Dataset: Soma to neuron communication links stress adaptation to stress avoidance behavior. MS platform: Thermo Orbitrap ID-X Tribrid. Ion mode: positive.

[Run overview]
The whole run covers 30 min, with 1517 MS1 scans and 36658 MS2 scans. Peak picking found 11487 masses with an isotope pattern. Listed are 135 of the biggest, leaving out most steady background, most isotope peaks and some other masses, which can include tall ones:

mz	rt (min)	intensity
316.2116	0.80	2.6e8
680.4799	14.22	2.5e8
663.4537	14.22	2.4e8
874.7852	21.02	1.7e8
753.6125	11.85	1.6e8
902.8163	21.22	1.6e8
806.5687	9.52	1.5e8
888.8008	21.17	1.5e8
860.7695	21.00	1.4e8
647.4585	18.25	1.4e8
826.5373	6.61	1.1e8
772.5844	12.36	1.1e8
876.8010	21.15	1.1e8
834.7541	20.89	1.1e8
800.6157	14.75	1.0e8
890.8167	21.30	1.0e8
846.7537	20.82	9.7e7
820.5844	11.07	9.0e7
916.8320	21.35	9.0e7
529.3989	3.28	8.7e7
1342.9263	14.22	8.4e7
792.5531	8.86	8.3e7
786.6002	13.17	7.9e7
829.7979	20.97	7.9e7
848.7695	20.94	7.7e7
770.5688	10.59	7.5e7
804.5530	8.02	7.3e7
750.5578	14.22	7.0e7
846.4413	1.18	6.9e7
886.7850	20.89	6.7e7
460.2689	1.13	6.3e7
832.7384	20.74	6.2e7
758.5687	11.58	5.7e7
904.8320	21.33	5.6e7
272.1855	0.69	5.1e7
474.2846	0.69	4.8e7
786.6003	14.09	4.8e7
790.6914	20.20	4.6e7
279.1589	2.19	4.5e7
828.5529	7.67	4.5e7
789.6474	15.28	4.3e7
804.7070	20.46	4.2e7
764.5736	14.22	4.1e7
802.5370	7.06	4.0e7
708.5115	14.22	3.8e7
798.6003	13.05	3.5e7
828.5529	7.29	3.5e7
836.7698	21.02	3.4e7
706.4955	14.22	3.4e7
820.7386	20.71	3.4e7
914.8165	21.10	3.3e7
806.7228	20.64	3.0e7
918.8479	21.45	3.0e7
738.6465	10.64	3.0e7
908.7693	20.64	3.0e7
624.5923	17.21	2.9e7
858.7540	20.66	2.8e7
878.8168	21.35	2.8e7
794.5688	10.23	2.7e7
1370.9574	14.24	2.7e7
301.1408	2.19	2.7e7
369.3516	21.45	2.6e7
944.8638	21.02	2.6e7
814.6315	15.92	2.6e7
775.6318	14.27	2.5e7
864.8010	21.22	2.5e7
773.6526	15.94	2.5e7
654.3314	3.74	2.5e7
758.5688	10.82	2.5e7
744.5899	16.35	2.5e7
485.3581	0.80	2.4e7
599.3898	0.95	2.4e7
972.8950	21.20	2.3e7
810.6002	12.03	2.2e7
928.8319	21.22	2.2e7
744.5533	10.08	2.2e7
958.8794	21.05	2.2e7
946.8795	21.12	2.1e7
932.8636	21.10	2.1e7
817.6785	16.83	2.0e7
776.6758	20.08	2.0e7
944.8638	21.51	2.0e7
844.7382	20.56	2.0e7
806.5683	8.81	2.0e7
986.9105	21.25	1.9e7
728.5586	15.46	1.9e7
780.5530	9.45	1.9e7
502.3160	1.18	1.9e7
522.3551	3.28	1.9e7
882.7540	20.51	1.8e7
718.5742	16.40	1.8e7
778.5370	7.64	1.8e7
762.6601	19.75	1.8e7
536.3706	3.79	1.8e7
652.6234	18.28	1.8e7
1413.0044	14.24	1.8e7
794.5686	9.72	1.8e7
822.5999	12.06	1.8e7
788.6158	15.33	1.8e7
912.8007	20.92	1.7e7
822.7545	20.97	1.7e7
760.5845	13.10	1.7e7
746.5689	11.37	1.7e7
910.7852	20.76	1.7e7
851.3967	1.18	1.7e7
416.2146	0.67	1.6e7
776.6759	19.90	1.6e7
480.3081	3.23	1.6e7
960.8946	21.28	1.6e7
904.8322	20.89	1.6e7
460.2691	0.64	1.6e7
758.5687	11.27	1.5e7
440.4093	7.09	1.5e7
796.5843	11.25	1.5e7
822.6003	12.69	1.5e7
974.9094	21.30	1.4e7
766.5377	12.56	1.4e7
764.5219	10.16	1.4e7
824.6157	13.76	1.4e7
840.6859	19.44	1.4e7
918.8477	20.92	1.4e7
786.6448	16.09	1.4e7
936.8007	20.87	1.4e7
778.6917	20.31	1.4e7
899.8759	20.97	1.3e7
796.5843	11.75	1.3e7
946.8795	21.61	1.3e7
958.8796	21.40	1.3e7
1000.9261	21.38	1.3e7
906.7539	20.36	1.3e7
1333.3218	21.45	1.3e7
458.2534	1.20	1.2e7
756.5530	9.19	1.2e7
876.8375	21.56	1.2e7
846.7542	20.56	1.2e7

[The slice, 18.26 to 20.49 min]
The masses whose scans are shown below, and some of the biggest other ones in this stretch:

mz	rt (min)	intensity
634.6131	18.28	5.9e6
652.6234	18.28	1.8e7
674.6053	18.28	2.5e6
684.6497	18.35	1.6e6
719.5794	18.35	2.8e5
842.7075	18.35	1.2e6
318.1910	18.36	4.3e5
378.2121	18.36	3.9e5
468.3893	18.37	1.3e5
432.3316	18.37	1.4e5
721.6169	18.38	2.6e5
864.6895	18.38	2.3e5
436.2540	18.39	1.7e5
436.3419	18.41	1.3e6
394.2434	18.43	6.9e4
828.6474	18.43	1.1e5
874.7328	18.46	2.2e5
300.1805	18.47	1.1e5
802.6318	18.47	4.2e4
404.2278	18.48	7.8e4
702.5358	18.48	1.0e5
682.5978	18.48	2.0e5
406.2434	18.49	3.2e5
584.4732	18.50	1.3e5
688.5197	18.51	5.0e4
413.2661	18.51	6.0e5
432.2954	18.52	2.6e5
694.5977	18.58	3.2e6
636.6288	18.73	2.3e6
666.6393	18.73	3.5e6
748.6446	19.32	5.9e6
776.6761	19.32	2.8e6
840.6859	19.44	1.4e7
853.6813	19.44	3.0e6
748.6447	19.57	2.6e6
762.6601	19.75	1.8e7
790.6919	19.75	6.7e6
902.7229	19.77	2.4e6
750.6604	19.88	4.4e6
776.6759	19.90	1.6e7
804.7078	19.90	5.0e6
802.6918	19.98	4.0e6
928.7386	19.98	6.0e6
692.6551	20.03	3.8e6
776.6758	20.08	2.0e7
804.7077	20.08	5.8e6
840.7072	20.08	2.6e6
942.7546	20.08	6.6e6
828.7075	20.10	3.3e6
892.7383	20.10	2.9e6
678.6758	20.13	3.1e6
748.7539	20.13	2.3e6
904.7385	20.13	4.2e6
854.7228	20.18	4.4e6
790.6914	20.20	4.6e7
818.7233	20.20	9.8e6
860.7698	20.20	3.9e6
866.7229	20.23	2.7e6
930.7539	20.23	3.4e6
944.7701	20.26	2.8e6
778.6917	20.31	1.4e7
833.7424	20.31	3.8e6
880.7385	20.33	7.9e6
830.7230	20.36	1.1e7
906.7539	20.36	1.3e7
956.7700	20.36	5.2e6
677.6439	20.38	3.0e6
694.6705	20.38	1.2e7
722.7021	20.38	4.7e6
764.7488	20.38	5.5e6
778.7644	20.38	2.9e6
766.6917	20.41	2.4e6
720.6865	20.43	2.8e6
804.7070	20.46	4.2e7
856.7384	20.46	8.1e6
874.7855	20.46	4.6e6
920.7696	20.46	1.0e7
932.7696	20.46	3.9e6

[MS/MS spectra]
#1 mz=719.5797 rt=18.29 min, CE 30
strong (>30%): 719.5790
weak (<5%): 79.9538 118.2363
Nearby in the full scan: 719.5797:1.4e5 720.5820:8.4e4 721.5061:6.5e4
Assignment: Composition C42H80NaO7+; not identified further. This ion alone may not settle the call.

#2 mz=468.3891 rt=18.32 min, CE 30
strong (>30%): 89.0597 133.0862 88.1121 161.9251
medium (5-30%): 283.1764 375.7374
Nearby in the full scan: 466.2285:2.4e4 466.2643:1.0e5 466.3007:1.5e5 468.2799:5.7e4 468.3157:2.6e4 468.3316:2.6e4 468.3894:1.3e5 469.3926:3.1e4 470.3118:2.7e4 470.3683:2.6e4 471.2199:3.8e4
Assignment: Tentative composition C24H54NO7+.

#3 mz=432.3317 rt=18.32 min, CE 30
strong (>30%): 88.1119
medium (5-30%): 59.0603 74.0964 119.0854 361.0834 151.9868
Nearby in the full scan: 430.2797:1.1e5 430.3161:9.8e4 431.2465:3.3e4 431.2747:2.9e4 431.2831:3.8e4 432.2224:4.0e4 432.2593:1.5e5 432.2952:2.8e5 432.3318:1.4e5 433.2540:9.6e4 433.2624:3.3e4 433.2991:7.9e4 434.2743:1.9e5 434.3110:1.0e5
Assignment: Small ions: 119.0854 C9H11+, 88.1119 C5H14N+, 74.0964 C4H12N+, 59.0603 C2H7N2+. Formula candidates: C23H46NO6+ 0.30. The spectrum may be mixed.

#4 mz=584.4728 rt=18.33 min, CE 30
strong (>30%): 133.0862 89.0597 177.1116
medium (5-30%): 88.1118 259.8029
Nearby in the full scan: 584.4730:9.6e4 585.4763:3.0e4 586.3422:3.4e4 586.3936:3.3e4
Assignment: Ion C30H66NO9+, likely [M+NH4]+ of C30H62O9; structure open.
Peak assignments:
  177.1116: C8H17O4+
  133.0862: C6H13O3+
  89.0597: C4H9O2+
Candidates for C30H62O9 [M+NH4]+, with the chance of each:
  CCCCCCCCCCCCCCOCCOCCOCCOCCOCCOCCOCCOCCO 34%
  CCCCCCCCOCCOCCOCCOCCOCCOCCOCCOCCOCCCCCC 5%
  not listed 61%

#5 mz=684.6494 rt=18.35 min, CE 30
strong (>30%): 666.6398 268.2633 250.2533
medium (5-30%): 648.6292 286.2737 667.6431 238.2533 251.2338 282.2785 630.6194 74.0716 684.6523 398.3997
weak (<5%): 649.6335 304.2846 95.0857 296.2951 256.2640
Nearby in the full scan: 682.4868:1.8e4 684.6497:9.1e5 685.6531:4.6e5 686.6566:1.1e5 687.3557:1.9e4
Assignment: Ion C42H86NO5+, likely [M+H]+ of C42H85NO5; structure open. Likely class: Sphingolipids.
Peak assignments:
  684.6523: C42H86NO5+ (precursor)
  666.6398: C42H84NO4+ (loss of H2O)
  648.6292: C42H82NO3+ (loss of 2 H2O)
  398.3997: C25H52NO2+
  304.2846: C17H38NO3+
  286.2737: C17H36NO2+
  282.2785: C18H36NO+
  268.2633: C17H34NO+
  250.2533: C17H32N+
  238.2533: C16H32N+
  95.0857: C7H11+

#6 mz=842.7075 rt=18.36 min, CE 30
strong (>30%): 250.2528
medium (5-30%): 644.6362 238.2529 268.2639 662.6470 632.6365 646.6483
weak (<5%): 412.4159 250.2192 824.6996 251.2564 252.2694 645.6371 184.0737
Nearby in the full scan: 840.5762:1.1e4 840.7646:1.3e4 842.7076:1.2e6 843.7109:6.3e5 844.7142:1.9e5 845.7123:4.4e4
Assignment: [M+H]+ of HexCer 43:1;O3, C49H95NO9.
Peak assignments:
  646.6483: C43H84NO2+ (loss of C6H12O7)
  268.2639: C17H34NO+
  250.2528: C17H32N+
  238.2529: C16H32N+

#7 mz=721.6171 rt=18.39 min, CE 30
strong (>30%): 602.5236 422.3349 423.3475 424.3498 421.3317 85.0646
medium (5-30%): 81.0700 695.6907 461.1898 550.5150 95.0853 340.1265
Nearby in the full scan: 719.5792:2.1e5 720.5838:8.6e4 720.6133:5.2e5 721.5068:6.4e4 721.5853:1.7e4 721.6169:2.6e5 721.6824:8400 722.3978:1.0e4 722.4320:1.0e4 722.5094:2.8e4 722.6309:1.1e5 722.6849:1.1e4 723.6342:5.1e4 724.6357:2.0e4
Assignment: Tentative composition C44H82NO6+. What was isolated is the M+1 isotope of that ion.

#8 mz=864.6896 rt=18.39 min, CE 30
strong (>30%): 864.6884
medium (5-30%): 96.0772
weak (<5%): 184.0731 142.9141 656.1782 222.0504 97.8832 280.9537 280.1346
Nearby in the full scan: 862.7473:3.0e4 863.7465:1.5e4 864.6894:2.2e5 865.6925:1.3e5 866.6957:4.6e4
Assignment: Elutes with scan 6, and together they fit one molecule, C49H95NO9, as [M+H]+ there and [M+Na]+ here. [M+Na]+ of HexCer 43:1;O3, C49H95NO9. This ion alone may not settle the call.
Peak assignments:
  864.6884: C49H95NNaO9+ (precursor)
  96.0772: C4H11NNa+

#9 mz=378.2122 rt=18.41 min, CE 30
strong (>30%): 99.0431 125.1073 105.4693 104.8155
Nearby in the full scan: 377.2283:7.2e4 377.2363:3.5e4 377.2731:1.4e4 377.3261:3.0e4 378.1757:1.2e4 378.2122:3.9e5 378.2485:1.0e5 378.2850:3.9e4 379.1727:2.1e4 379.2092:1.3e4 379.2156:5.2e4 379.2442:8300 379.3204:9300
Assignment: Tentative composition C17H32NO8+. A better scan would help confirm this. Much of the strong signal is not assigned to this ion.

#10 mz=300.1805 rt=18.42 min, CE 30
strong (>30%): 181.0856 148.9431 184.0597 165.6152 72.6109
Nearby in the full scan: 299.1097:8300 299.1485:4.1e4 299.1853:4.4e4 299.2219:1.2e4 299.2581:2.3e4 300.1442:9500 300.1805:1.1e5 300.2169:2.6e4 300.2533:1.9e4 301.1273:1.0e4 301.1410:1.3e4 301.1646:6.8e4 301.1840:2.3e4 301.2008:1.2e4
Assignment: Tentative composition C15H26NO5+. Much of the strong signal is not assigned to this ion.

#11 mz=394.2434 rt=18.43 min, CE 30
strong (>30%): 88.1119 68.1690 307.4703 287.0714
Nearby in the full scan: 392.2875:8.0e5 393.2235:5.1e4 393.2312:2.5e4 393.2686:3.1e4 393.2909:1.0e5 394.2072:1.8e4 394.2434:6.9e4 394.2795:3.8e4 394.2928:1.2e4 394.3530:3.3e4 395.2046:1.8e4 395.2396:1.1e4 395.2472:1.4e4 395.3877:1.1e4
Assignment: Tentative composition C18H36NO8+. This ion alone may not settle the call. Much of the strong signal is not assigned to this ion. The spectrum may be mixed.

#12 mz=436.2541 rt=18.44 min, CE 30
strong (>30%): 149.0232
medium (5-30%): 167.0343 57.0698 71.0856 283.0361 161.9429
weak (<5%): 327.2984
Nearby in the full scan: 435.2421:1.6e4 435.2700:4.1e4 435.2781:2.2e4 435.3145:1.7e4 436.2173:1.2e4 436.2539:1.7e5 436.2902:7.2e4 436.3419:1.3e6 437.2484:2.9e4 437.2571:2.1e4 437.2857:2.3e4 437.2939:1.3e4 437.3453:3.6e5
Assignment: Small ions: 71.0856 C5H11+, 57.0698 C4H9+. The spectrum may be mixed.

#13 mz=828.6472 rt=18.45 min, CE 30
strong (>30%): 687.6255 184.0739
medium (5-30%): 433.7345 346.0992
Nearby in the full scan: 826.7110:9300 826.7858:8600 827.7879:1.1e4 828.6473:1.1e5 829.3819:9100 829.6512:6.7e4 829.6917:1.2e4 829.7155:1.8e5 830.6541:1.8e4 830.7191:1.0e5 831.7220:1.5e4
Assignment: Composition C47H91NO8P+; not identified further.
Peak assignments:
  687.6255: C45H83O4+ (loss of C2H8NO4P)
  184.0739: C5H15NO4P+

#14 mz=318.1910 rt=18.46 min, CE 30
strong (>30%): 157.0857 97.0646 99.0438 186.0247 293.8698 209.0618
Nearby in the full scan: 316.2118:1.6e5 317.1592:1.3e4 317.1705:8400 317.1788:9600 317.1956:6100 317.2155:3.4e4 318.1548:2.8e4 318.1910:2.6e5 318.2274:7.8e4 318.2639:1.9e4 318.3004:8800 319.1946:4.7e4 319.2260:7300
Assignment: Composition C15H28NO6+; not identified further. A better scan would help confirm this.
Peak assignments:
  157.0857: C8H13O3+ (loss of C7H15NO3)
  99.0438: C5H7O2+
  97.0646: C6H9O+

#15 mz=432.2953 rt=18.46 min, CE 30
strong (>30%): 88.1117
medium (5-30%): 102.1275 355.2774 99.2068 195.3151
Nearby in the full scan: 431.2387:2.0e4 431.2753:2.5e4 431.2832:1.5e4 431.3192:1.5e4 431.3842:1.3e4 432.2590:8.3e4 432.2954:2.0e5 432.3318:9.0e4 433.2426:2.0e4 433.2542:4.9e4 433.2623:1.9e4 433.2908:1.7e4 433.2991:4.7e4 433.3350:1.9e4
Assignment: Tentative composition C22H42NO7+. The spectrum may be mixed.
Peak assignments:
  102.1275: C6H16N+
  88.1117: C5H14N+

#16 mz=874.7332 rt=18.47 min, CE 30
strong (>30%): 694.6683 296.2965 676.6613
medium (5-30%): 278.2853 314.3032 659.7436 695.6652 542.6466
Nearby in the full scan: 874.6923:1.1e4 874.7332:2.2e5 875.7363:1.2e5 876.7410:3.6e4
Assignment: Composition C50H100NO10+; not identified further. A better scan would help confirm this.

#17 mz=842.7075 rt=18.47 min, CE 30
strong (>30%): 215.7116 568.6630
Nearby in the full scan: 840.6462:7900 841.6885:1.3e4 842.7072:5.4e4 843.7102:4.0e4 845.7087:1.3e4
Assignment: Tentative composition C49H96NO9+. A better scan would help confirm this. Much of the strong signal is not assigned to this ion.

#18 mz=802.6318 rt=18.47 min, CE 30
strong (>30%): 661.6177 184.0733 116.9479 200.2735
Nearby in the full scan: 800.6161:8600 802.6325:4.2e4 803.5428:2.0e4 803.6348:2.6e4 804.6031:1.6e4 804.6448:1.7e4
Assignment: Tentative composition C45H89NO8P+.

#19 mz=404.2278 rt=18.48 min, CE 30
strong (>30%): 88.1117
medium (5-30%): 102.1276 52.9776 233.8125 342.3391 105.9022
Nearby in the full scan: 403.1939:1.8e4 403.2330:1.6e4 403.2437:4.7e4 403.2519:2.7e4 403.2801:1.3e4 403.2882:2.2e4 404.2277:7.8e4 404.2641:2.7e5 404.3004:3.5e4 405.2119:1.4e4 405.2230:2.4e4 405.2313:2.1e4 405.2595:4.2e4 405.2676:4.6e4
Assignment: Small ions: 102.1276 C6H16N+, 88.1117 C5H14N+. The spectrum may be mixed.

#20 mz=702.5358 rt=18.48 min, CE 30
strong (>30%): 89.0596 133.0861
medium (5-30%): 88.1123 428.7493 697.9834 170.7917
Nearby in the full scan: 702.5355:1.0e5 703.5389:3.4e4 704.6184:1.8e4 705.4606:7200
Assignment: Tentative composition C35H76NO12+.
Peak assignments:
  133.0861: C6H13O3+
  89.0596: C4H9O2+

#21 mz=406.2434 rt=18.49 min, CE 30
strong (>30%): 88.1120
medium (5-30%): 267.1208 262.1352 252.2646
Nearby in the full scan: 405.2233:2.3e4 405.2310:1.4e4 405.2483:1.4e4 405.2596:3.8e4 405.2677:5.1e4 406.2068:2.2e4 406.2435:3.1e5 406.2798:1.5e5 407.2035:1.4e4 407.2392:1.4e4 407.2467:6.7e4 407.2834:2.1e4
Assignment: Tentative composition C19H36NO8+. This ion alone may not settle the call.
Peak assignments:
  88.1120: C5H14N+

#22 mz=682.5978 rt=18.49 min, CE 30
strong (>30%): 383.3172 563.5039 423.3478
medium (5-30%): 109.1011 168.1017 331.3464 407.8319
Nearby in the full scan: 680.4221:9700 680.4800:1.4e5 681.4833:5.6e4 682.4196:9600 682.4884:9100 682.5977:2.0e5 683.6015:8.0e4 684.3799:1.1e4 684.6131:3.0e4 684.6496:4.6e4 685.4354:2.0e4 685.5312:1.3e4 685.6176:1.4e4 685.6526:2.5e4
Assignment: Composition C41H80NO6+; not identified further.

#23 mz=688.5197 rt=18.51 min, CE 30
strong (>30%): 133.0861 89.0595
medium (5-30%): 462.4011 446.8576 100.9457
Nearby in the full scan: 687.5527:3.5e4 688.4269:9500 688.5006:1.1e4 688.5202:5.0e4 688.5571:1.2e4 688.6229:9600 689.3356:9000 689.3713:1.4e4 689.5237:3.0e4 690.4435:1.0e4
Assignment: Ion C34H74NO12+, likely [M+NH4]+ of C34H70O12; structure open.
Peak assignments:
  133.0861: C6H13O3+
  89.0595: C4H9O2+
Candidates for C34H70O12 [M+NH4]+, with the chance of each:
  CCCCCCCCCCCCOCCOCCOCCOCCOCCOCCOCCOCCOCCOCCOCCO 18%
  CCCCCCCOCCOCCOCCOCCOCCOCCOCCOCCOCCOCCOCCOCCCCC 4%
  CCCCCCOCCOCCOCCOCCOCCOCCOCCOCCOCCOCCOCCOCCCCCC 4%
  not listed 74%

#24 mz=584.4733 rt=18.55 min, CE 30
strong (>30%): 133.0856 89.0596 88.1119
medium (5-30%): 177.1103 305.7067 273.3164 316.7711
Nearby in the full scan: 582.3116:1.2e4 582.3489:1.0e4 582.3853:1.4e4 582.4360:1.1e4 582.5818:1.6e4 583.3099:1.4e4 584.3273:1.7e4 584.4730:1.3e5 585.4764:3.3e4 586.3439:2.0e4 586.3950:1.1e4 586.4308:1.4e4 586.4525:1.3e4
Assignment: Composition C30H66NO9+; not identified further. Likely class: Organooxygen compounds.
Peak assignments:
  133.0856: C6H13O3+
  89.0596: C4H9O2+

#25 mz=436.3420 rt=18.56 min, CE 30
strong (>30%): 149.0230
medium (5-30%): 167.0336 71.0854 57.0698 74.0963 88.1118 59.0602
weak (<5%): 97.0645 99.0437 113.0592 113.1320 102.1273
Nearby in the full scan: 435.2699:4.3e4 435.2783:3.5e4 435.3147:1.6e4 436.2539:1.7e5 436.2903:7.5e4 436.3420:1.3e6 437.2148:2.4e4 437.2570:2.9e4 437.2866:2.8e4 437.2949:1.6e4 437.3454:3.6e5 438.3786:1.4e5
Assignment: Ion C26H46NO4+, likely [M+NH4]+ of C26H42O4; structure open. Likely class: Benzene and substituted derivatives.
Peak assignments:
  167.0336: C8H7O4+
  149.0230: C8H5O3+
  71.0854: C5H11+
  57.0698: C4H9+

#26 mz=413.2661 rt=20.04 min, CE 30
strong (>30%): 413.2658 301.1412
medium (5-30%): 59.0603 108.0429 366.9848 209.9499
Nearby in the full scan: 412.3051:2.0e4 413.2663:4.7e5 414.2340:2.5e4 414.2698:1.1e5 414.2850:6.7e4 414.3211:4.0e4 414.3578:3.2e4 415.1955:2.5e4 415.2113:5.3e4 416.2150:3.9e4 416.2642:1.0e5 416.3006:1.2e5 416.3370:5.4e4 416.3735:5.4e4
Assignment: Composition C24H38NaO4+; not identified further. A better scan would help confirm this.

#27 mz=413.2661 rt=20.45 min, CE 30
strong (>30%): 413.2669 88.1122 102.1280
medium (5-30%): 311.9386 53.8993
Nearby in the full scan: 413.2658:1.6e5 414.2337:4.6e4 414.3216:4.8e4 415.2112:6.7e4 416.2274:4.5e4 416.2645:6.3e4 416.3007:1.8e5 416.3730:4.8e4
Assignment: Tentative composition C24H38NaO4+. A better scan would help confirm this. Much of the strong signal is not assigned to this ion.

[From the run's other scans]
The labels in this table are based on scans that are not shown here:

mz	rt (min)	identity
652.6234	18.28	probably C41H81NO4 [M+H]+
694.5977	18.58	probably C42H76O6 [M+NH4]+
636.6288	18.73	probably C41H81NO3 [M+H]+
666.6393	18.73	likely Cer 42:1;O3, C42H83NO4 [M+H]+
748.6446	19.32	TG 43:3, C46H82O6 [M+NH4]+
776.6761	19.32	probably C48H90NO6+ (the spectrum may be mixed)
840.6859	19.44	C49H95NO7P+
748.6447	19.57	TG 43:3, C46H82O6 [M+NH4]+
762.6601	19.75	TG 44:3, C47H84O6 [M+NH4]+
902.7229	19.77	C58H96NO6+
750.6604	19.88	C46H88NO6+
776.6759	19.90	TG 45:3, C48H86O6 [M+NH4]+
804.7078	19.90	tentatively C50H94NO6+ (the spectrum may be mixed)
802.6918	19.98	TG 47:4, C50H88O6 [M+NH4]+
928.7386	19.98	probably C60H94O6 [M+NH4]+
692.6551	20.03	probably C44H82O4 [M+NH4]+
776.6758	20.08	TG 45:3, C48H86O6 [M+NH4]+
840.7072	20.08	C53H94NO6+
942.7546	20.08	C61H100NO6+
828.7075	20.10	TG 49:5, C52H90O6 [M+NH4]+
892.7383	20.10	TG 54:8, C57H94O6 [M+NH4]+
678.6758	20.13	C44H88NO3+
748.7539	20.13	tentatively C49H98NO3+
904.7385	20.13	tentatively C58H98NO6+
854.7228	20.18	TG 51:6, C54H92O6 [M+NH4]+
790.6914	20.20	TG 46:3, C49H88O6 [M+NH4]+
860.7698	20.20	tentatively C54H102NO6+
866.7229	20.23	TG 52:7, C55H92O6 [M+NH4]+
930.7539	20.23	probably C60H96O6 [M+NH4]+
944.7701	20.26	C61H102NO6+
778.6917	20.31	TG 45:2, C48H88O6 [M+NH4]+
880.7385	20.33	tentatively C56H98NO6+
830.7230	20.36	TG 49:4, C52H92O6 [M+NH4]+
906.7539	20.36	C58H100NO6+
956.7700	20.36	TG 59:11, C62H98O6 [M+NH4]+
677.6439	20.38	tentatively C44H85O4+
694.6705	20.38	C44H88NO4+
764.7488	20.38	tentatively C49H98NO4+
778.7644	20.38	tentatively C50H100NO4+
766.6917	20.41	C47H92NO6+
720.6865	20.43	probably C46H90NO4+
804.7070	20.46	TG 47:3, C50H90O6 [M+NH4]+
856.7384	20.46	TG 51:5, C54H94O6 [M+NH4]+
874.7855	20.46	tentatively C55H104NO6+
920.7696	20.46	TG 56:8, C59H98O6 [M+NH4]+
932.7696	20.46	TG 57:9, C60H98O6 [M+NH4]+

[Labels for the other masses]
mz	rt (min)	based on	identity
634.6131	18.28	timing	probably [M+H-H2O]+ of the molecule that gives 652.6234 (C41H81NO4)
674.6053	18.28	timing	probably [M+Na]+ of the molecule that gives 652.6234 (C41H81NO4)
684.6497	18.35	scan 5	probably C42H85NO5 [M+H]+
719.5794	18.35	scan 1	probably C42H80NaO7+
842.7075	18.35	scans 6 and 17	HexCer 43:1;O3, C49H95NO9 [M+H]+
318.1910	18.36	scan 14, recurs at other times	probably C15H28NO6+ (perhaps background, or a peak's tail)
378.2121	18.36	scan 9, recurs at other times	tentatively C17H32NO8+ (the spectrum may be mixed) (perhaps background, or a peak's tail)
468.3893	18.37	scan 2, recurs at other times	tentatively C24H54NO7+ (perhaps background, or a peak's tail)
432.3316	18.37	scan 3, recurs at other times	unknown (perhaps background, or a peak's tail)
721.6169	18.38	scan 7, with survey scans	probably an isotope peak of 720.6135
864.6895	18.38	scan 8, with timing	probably [M+Na]+ of the molecule that gives 842.7075 (HexCer 43:1;O3)
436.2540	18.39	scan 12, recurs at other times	unknown (perhaps background, or a peak's tail)
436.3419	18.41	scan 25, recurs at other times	probably C26H42O4 [M+NH4]+ (perhaps background, or a peak's tail)
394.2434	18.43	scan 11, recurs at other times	tentatively C18H36NO8+ (the spectrum may be mixed) (perhaps background, or a peak's tail)
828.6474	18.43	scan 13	C47H91NO8P+
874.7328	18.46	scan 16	probably C50H100NO10+
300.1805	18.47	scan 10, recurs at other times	tentatively C15H26NO5+ (the spectrum may be mixed) (perhaps background, or a peak's tail)
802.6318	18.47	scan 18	tentatively C45H89NO8P+
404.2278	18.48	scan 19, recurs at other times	unknown (perhaps background, or a peak's tail)
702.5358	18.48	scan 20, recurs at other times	tentatively C35H76NO12+ (perhaps background, or a peak's tail)
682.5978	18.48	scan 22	probably C41H80NO6+
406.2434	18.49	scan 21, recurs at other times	tentatively C19H36NO8+ (perhaps background, or a peak's tail)
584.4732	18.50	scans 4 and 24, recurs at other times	probably C30H62O9 [M+NH4]+ (perhaps background, or a peak's tail)
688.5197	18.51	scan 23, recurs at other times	probably C34H70O12 [M+NH4]+ (perhaps background, or a peak's tail)
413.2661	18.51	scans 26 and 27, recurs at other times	probably C24H38NaO4+ (perhaps background, or a peak's tail)
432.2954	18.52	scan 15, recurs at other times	tentatively C22H42NO7+ (the spectrum may be mixed) (perhaps background, or a peak's tail)
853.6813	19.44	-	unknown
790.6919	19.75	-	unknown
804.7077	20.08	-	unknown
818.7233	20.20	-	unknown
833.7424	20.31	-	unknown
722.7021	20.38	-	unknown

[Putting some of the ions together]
- At 18.28 min, 3 masses probably come from one molecule, C41H81NO4: 652.6234 [M+H]+, 674.6053 [M+Na]+ and 634.6131 [M+H-H2O]+.
- At 18.35 min, 2 masses probably come from one molecule, HexCer 43:1;O3 (C49H95NO9): 842.7075 [M+H]+ and 864.6895 [M+Na]+.